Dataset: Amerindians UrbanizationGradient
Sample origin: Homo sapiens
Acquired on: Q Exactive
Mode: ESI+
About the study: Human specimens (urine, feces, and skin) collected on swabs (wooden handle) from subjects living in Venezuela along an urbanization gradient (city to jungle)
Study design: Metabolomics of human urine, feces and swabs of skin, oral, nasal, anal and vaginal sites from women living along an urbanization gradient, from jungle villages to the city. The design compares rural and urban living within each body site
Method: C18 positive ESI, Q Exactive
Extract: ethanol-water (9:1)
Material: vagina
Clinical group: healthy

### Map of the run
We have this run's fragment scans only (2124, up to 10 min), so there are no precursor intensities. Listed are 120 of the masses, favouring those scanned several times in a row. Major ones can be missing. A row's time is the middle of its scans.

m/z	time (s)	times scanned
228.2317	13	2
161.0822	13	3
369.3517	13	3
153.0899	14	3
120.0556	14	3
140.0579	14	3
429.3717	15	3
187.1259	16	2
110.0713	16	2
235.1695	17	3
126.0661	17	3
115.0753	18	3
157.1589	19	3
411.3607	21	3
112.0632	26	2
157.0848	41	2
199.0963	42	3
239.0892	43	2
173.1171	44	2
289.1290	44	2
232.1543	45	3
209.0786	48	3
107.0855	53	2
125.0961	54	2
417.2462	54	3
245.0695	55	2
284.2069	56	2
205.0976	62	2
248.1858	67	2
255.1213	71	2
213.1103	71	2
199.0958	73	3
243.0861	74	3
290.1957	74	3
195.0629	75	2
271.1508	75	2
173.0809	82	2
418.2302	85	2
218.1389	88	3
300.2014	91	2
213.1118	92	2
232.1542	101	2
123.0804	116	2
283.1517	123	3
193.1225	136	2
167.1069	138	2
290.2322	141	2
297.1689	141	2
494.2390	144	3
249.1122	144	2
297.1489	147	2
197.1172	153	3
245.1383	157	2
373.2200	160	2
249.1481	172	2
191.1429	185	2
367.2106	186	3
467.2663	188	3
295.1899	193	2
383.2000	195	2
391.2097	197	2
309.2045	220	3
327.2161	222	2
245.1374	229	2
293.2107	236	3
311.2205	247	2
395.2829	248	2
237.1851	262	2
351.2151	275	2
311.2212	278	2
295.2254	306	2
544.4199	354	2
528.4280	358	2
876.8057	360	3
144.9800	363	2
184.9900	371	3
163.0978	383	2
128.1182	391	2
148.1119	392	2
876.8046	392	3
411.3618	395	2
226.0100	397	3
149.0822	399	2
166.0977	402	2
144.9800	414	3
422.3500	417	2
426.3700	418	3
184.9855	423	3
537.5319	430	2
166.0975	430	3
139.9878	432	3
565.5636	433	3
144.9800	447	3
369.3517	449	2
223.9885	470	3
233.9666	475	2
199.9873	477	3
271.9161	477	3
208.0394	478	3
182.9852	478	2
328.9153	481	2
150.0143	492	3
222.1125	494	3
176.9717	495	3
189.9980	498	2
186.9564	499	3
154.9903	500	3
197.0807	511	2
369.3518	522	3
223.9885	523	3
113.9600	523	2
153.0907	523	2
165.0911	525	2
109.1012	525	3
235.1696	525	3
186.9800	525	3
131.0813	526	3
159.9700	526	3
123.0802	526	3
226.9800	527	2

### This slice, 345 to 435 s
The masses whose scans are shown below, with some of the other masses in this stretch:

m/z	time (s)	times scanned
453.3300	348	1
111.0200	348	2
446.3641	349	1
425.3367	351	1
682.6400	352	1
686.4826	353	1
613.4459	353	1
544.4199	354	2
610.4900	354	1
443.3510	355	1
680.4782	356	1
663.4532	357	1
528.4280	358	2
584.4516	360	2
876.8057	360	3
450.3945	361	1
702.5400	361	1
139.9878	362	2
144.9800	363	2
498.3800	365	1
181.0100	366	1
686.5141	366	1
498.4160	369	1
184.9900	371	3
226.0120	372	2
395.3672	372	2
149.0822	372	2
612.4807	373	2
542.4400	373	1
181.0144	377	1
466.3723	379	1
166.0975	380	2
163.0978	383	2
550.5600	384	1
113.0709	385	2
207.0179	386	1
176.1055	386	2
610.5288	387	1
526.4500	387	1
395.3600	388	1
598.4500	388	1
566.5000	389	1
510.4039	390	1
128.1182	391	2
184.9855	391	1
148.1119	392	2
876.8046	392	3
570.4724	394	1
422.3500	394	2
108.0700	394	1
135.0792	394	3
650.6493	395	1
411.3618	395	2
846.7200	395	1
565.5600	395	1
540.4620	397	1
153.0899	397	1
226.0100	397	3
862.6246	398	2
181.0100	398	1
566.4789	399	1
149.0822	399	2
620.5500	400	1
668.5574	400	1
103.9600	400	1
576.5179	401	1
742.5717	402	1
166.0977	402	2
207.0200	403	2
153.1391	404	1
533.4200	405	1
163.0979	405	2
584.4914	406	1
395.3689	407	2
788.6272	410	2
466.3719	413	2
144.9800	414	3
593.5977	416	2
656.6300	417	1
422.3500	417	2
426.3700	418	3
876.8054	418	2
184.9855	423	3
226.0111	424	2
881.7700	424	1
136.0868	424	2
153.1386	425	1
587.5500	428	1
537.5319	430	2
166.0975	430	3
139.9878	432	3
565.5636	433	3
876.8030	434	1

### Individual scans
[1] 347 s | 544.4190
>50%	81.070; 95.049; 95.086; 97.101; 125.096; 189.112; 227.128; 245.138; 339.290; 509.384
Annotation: Ion formula probably C30H58NO7+.
Peaks:
  81.070 = C6H9+
  95.049 = C6H7O+
  95.086 = C7H11+
  97.101 = C7H13+
  189.112 = C9H17O4+
  227.128 = C12H19O4+
  245.138 = C12H21O5+
  339.290 = C21H39O3+
  509.384 = C30H53O6+ loss of H2O + NH3

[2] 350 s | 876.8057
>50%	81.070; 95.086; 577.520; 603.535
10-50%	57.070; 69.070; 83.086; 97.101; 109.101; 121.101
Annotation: Lipid: TG 52:2 (C55H102O6, [M+NH4]+).
Peaks:
  57.070 = C4H9+
  69.070 = C5H9+
  81.070 = C6H9+
  83.086 = C6H11+
  95.086 = C7H11+
  97.101 = C7H13+
  109.101 = C8H13+
  577.520 = C37H69O4+
  603.535 = C39H71O4+

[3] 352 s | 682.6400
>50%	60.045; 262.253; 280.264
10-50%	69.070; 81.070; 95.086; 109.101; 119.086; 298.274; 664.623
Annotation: Low-mass fragments fit 119.086 C9H11+, 109.101 C8H13+, 95.086 C7H11+, 81.070 C6H9+, 69.070 C5H9+, 60.045 C2H6NO+. No confident formula. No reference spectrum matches.

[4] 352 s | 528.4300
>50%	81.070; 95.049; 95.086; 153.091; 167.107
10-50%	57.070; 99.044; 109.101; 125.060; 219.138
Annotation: Ion formula probably C30H58NO6+. Confidence 0.75.
Peaks:
  57.070 = C4H9+
  81.070 = C6H9+
  95.049 = C6H7O+
  95.086 = C7H11+
  99.044 = C5H7O2+
  109.101 = C8H13+
  125.060 = C7H9O2+
  153.091 = C9H13O2+
  167.107 = C10H15O2+
  219.138 = C14H19O2+

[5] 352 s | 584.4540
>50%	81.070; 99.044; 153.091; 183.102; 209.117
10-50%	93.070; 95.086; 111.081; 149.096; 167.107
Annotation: Likely formula C33H58O7 ([M+NH4]+, ion C33H62NO7+). Confidence 0.88.
Peaks:
  81.070 = C6H9+
  93.070 = C7H9+
  95.086 = C7H11+
  99.044 = C5H7O2+
  111.081 = C7H11O+
  149.096 = C10H13O+
  153.091 = C9H13O2+
  167.107 = C10H15O2+
  183.102 = C10H15O3+
  209.117 = C12H17O3+

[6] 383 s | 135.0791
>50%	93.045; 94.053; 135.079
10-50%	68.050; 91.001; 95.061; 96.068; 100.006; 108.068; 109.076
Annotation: Losses from the precursor: HCN to 108.068. Low-mass fragments fit 95.061 C5H7N2+, 93.045 C5H5N2+, 68.050 C4H6N+. No confident formula. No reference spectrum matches.

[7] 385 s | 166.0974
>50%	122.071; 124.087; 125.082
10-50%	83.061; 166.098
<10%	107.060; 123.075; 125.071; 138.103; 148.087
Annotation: Likely formula C8H11N3O ([M+H]+, ion C8H12N3O+). Confidence 0.88.
Candidates for C8H11N3O [M+H]+, with the chance of each:
  0.05 N-[(2-methylpyrimidin-4-yl)methyl]acetamide, CC(=O)NCc1ccnc(C)n1
  0.05 CC(=O)Cc1cnc(C)nc1N (in silico)
  0.03 Cc1ncc(CCC=O)c(N)n1 (in silico)
  0.87 something else
Peaks:
  83.061 = C4H7N2+ loss of C4H5NO
  107.060 = C6H7N2+ loss of C2H5NO
  122.071 = C6H8N3+ loss of C2H4O
  124.087 = C6H10N3+ loss of C2H2O
  125.071 = C6H9N2O+ loss of C2H3N
  138.103 = C7H12N3+ loss of CO
  148.087 = C8H10N3+ loss of H2O
  166.098 = precursor

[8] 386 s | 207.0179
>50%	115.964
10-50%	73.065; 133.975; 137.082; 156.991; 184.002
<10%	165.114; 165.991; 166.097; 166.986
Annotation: Reads as inorganic or metal-containing ion. Confidence 0.80.

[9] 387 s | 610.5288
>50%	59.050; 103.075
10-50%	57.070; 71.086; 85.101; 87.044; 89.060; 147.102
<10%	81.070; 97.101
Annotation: Likely formula C33H68O8 ([M+NH4]+, ion C33H72NO8+). A better scan would help confirm this. Confidence 0.73.
Candidates for C33H68O8 [M+NH4]+, with the chance of each:
  0.14 CCCCCCCCCCCCCCCOCC(C)OCC(C)OCC(C)OCC(C)OCCOCCOCCO
  0.08 CCCCCCCCCCCCCCOCC(C)OCC(C)OCC(C)OCC(C)OCC(C)OCCOCCO
  0.78 something else
Peaks:
  57.070 = C4H9+
  59.050 = C3H7O+
  71.086 = C5H11+
  81.070 = C6H9+
  85.101 = C6H13+
  87.044 = C4H7O2+
  97.101 = C7H13+
  103.075 = C5H11O2+
  147.102 = C7H15O3+

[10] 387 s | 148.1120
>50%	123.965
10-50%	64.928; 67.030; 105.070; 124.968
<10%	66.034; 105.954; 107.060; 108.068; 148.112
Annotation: The ion is C10H14N+. A better scan would help confirm this. Much of the strong signal is not assigned to this ion.

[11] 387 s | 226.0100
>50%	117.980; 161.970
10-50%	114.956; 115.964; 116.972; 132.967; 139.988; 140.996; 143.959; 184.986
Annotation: Reads as inorganic or metal-containing ion. Confidence 0.80.

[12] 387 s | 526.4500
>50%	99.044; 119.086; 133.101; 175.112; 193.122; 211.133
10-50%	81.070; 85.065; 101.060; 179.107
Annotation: Low-mass fragments fit 119.086 C9H11+, 99.044 C5H7O2+, 81.070 C6H9+. No confident formula. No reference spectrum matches.

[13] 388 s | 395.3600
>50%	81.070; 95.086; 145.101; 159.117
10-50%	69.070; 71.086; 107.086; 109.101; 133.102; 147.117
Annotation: Low-mass fragments fit 159.117 C12H15+, 147.117 C11H15+, 145.101 C11H13+, 109.101 C8H13+, 107.086 C8H11+, 95.086 C7H11+, 81.070 C6H9+, 71.086 C5H11+, 69.070 C5H9+. No confident formula. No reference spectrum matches.

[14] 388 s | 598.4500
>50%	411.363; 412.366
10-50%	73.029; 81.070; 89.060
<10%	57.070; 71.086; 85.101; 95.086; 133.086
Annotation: Ion formula probably C30H64NO10+. A better scan would help confirm this.

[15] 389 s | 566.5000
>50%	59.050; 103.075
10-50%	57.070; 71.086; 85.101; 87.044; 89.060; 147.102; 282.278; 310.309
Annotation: Ion formula probably C31H68NO7+. Confidence 0.57.
Peaks:
  57.070 = C4H9+
  59.050 = C3H7O+
  71.086 = C5H11+
  85.101 = C6H13+
  87.044 = C4H7O2+
  103.075 = C5H11O2+
  147.102 = C7H15O3+
  282.278 = C18H36NO+
  310.309 = C20H40NO+

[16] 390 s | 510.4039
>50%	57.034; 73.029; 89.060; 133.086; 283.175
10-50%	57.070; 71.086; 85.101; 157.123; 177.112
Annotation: Low-mass fragments fit 157.123 C9H17O2+, 89.060 C4H9O2+, 85.101 C6H13+, 73.029 C3H5O2+, 71.086 C5H11+, 57.070 C4H9+, 57.034 C3H5O+. Often a marker: 89.060 (polyethylene glycol unit); isomers are possible. No confident formula. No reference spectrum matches.

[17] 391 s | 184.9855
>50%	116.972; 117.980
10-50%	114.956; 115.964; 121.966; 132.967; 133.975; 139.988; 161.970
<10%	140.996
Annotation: Reads as inorganic or metal-containing ion. Confidence 0.80.

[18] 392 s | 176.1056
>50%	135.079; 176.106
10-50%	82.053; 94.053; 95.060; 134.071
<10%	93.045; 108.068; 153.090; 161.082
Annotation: Low-mass fragments fit 134.071 C7H8N3+. No confident formula. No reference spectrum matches.

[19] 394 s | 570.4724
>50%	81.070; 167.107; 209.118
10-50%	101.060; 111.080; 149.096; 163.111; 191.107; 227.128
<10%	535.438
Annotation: Likely formula C33H60O6 ([M+NH4]+, ion C33H64NO6+). This ion alone may not settle the call. Confidence 0.85.
Peaks:
  81.070 = C6H9+
  101.060 = C5H9O2+
  111.080 = C7H11O+
  149.096 = C10H13O+
  163.111 = C11H15O+
  167.107 = C10H15O2+
  191.107 = C12H15O2+
  209.118 = C12H17O3+
  227.128 = C12H19O4+
  535.438 = C33H59O5+ loss of H2O + NH3

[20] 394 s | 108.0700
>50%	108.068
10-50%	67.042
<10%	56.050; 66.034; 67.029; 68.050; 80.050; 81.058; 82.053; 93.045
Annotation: Low-mass fragments fit 93.045 C5H5N2+, 80.050 C5H6N+, 68.050 C4H6N+, 67.029 C3H3N2+, 66.034 C4H4N+. No confident formula. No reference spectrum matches.

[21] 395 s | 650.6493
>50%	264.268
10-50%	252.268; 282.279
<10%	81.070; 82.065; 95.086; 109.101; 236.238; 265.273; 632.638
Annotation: A weak lead: Cer 42:1;O2, C42H83NO3, [M+H]+. Confidence 0.58.
Peaks:
  81.070 = C6H9+
  82.065 = C5H8N+
  95.086 = C7H11+
  252.268 = C17H34N+
  264.268 = C18H34N+
  282.279 = C18H36NO+
  632.638 = C42H82NO2+ loss of H2O

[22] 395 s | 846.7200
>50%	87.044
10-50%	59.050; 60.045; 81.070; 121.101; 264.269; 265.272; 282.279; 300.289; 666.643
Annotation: Low-mass fragments fit 87.044 C4H7O2+, 81.070 C6H9+, 60.045 C2H6NO+, 59.050 C3H7O+. No confident formula. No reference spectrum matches.

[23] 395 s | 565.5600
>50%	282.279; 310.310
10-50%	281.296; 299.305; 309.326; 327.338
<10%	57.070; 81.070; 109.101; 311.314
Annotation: Low-mass fragments fit 109.101 C8H13+, 81.070 C6H9+, 57.070 C4H9+. No confident formula. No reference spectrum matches.

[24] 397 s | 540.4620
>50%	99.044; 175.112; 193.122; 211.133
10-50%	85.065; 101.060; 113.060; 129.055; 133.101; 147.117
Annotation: Ion formula probably C32H62NO5+. Confidence 0.58.
Peaks:
  85.065 = C5H9O+
  99.044 = C5H7O2+
  101.060 = C5H9O2+
  113.060 = C6H9O2+
  129.055 = C6H9O3+
  147.117 = C11H15+
  175.112 = C12H15O+
  193.122 = C12H17O2+
  211.133 = C12H19O3+

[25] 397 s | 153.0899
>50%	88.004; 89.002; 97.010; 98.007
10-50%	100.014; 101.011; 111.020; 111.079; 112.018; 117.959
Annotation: Losses from the precursor: C2H2O to 111.079. No confident formula. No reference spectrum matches.

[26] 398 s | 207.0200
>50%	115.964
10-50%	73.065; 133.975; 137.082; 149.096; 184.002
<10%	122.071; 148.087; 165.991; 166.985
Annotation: No confident formula. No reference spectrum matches.

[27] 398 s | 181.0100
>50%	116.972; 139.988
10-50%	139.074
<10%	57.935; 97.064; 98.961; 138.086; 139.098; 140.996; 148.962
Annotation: Reads as inorganic or metal-containing ion. A better scan would help confirm this. Confidence 0.78.

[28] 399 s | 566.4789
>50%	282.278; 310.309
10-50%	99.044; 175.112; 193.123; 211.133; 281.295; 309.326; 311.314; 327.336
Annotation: Ion formula probably C34H64NO5+. The call may need more than this one scan.

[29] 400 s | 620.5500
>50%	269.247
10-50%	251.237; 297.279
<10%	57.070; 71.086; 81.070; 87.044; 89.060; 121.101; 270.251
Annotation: Low-mass fragments fit 89.060 C4H9O2+, 87.044 C4H7O2+, 81.070 C6H9+, 71.086 C5H11+, 57.070 C4H9+. No confident formula. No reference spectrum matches.

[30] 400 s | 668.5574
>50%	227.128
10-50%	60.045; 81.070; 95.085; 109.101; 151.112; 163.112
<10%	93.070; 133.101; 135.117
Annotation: Low-mass fragments fit 135.117 C10H15+, 109.101 C8H13+, 95.085 C7H11+, 93.070 C7H9+, 81.070 C6H9+, 60.045 C2H6NO+. Ranked ion formulas (unconfirmed): C43H74NO4+ 0.21. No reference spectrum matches.

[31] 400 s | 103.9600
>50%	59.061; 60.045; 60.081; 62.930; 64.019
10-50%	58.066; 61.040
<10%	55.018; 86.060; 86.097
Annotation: No confident formula. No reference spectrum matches.

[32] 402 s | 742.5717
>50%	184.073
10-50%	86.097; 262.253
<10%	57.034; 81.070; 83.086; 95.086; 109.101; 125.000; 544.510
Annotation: [M+H]+ of PC O-34:3, C42H80NO7P (rule-based lipid annotation).
Peaks:
  57.034 = C3H5O+
  81.070 = C6H9+
  83.086 = C6H11+
  86.097 = C5H12N+
  95.086 = C7H11+
  109.101 = C8H13+
  125.000 = C2H6O4P+
  184.073 = C5H15NO4P+
  262.253 = C18H32N+
  544.510 = C36H66NO2+ loss of C6H15O5P

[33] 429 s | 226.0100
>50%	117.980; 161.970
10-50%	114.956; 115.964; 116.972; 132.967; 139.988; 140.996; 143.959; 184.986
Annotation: Reads as inorganic or metal-containing ion. Confidence 0.80.

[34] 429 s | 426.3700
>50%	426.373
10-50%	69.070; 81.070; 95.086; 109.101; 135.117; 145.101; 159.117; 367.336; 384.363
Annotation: Ion formula probably C29H48NO+. Confidence 0.76. Likely class: Steroids and steroid derivatives.
Candidates, with the chance of each:
  0.07 CC(=O)NC1CCC2(C)C(=CC=C3C2CCC2(C)C3CCC2C(C)CCCC(C)C)C1 as [M+H]+
  0.04 CC(=O)NC1CC2C3CCC(C(C)CCCC(C)C)C3(C)CCC2C2(C)CCC(O)CC12O as [M+H-2H2O]+
  0.89 something else
Peaks:
  69.070 = C5H9+
  81.070 = C6H9+
  95.086 = C7H11+
  109.101 = C8H13+
  135.117 = C10H15+
  145.101 = C11H13+
  159.117 = C12H15+
  367.336 = C27H43+ loss of C2H5NO
  384.363 = C27H46N+ loss of C2H2O
  426.373 = precursor

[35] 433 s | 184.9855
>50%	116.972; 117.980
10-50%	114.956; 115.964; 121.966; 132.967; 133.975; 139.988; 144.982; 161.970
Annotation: Reads as inorganic or metal-containing ion. Confidence 0.80.

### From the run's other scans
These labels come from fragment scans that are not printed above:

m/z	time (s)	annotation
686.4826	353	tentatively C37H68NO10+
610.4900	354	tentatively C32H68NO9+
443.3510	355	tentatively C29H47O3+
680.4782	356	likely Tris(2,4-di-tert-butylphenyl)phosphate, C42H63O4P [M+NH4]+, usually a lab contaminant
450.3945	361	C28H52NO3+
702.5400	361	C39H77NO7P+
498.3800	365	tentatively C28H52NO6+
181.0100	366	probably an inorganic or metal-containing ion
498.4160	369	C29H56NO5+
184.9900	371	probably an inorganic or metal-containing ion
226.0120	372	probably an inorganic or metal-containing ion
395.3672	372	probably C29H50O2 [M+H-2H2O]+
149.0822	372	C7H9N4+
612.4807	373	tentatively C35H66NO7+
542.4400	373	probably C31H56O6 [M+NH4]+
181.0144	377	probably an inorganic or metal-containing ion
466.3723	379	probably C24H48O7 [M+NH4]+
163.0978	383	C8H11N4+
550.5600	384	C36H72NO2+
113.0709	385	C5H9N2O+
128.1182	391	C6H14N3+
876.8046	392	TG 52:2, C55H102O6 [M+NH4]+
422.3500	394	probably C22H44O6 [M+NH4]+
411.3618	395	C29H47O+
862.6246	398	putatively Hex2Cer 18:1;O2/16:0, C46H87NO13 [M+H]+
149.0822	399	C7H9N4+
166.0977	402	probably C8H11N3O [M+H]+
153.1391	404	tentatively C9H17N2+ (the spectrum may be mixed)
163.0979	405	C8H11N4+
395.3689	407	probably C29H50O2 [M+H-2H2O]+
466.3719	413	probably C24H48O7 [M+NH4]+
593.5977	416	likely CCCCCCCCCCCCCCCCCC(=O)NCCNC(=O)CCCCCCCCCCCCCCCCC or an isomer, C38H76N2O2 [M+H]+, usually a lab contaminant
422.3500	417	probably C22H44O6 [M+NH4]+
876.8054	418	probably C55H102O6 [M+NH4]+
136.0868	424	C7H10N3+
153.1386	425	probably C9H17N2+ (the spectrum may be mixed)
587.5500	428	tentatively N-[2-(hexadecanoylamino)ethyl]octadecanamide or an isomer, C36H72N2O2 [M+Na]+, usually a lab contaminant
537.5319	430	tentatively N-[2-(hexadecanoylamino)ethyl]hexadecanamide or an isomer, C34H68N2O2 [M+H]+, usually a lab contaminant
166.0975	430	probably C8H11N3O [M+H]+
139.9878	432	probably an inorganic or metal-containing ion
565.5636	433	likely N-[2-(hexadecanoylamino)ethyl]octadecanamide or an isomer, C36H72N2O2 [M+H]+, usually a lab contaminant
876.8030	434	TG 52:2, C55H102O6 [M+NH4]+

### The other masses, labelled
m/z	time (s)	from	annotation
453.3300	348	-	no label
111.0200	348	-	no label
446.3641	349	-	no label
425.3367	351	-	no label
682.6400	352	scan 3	no label
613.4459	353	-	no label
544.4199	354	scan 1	tentatively C30H58NO7+
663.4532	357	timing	probably [M+H]+ of the molecule that gives 680.4782 (likely Tris(2,4-di-tert-butylphenyl)phosphate), usually a lab contaminant
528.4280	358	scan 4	tentatively C30H58NO6+
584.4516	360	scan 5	probably C33H58O7 [M+NH4]+
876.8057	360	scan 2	TG 52:2, C55H102O6 [M+NH4]+
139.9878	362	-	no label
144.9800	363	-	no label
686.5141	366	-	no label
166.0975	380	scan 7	probably C8H11N3O [M+H]+
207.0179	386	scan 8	probably an inorganic or metal-containing ion
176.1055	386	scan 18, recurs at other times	no label (perhaps background, or a peak's tail)
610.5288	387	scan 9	probably C33H68O8 [M+NH4]+
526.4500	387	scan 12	no label
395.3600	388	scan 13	no label
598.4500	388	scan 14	tentatively C30H64NO10+
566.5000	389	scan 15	tentatively C31H68NO7+
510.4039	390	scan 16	no label
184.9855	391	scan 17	probably an inorganic or metal-containing ion
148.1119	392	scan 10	probably C10H14N+ (the spectrum may be mixed)
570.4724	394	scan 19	probably C33H60O6 [M+NH4]+
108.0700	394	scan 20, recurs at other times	no label (perhaps background, or a peak's tail)
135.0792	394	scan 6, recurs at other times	no label (perhaps background, or a peak's tail)
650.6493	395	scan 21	tentatively Cer 42:1;O2, C42H83NO3 [M+H]+
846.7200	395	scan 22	no label
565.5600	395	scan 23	no label
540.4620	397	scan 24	tentatively C32H62NO5+
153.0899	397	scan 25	no label
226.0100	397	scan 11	probably an inorganic or metal-containing ion
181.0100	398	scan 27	probably an inorganic or metal-containing ion
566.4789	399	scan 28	tentatively C34H64NO5+
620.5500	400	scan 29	no label
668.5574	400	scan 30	no label
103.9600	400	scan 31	no label
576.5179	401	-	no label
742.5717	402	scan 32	PC O-34:3, C42H80NO7P [M+H]+
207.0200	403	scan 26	no label
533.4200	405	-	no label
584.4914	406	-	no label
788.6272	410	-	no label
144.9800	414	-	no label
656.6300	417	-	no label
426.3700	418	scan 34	tentatively C29H48NO+
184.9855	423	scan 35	probably an inorganic or metal-containing ion
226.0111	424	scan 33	probably an inorganic or metal-containing ion
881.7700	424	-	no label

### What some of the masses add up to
- At 356 s, 2 masses probably come from one molecule, likely Tris(2,4-di-tert-butylphenyl)phosphate (C42H63O4P), usually a lab contaminant: 680.4782 [M+NH4]+ and 663.4532 [M+H]+.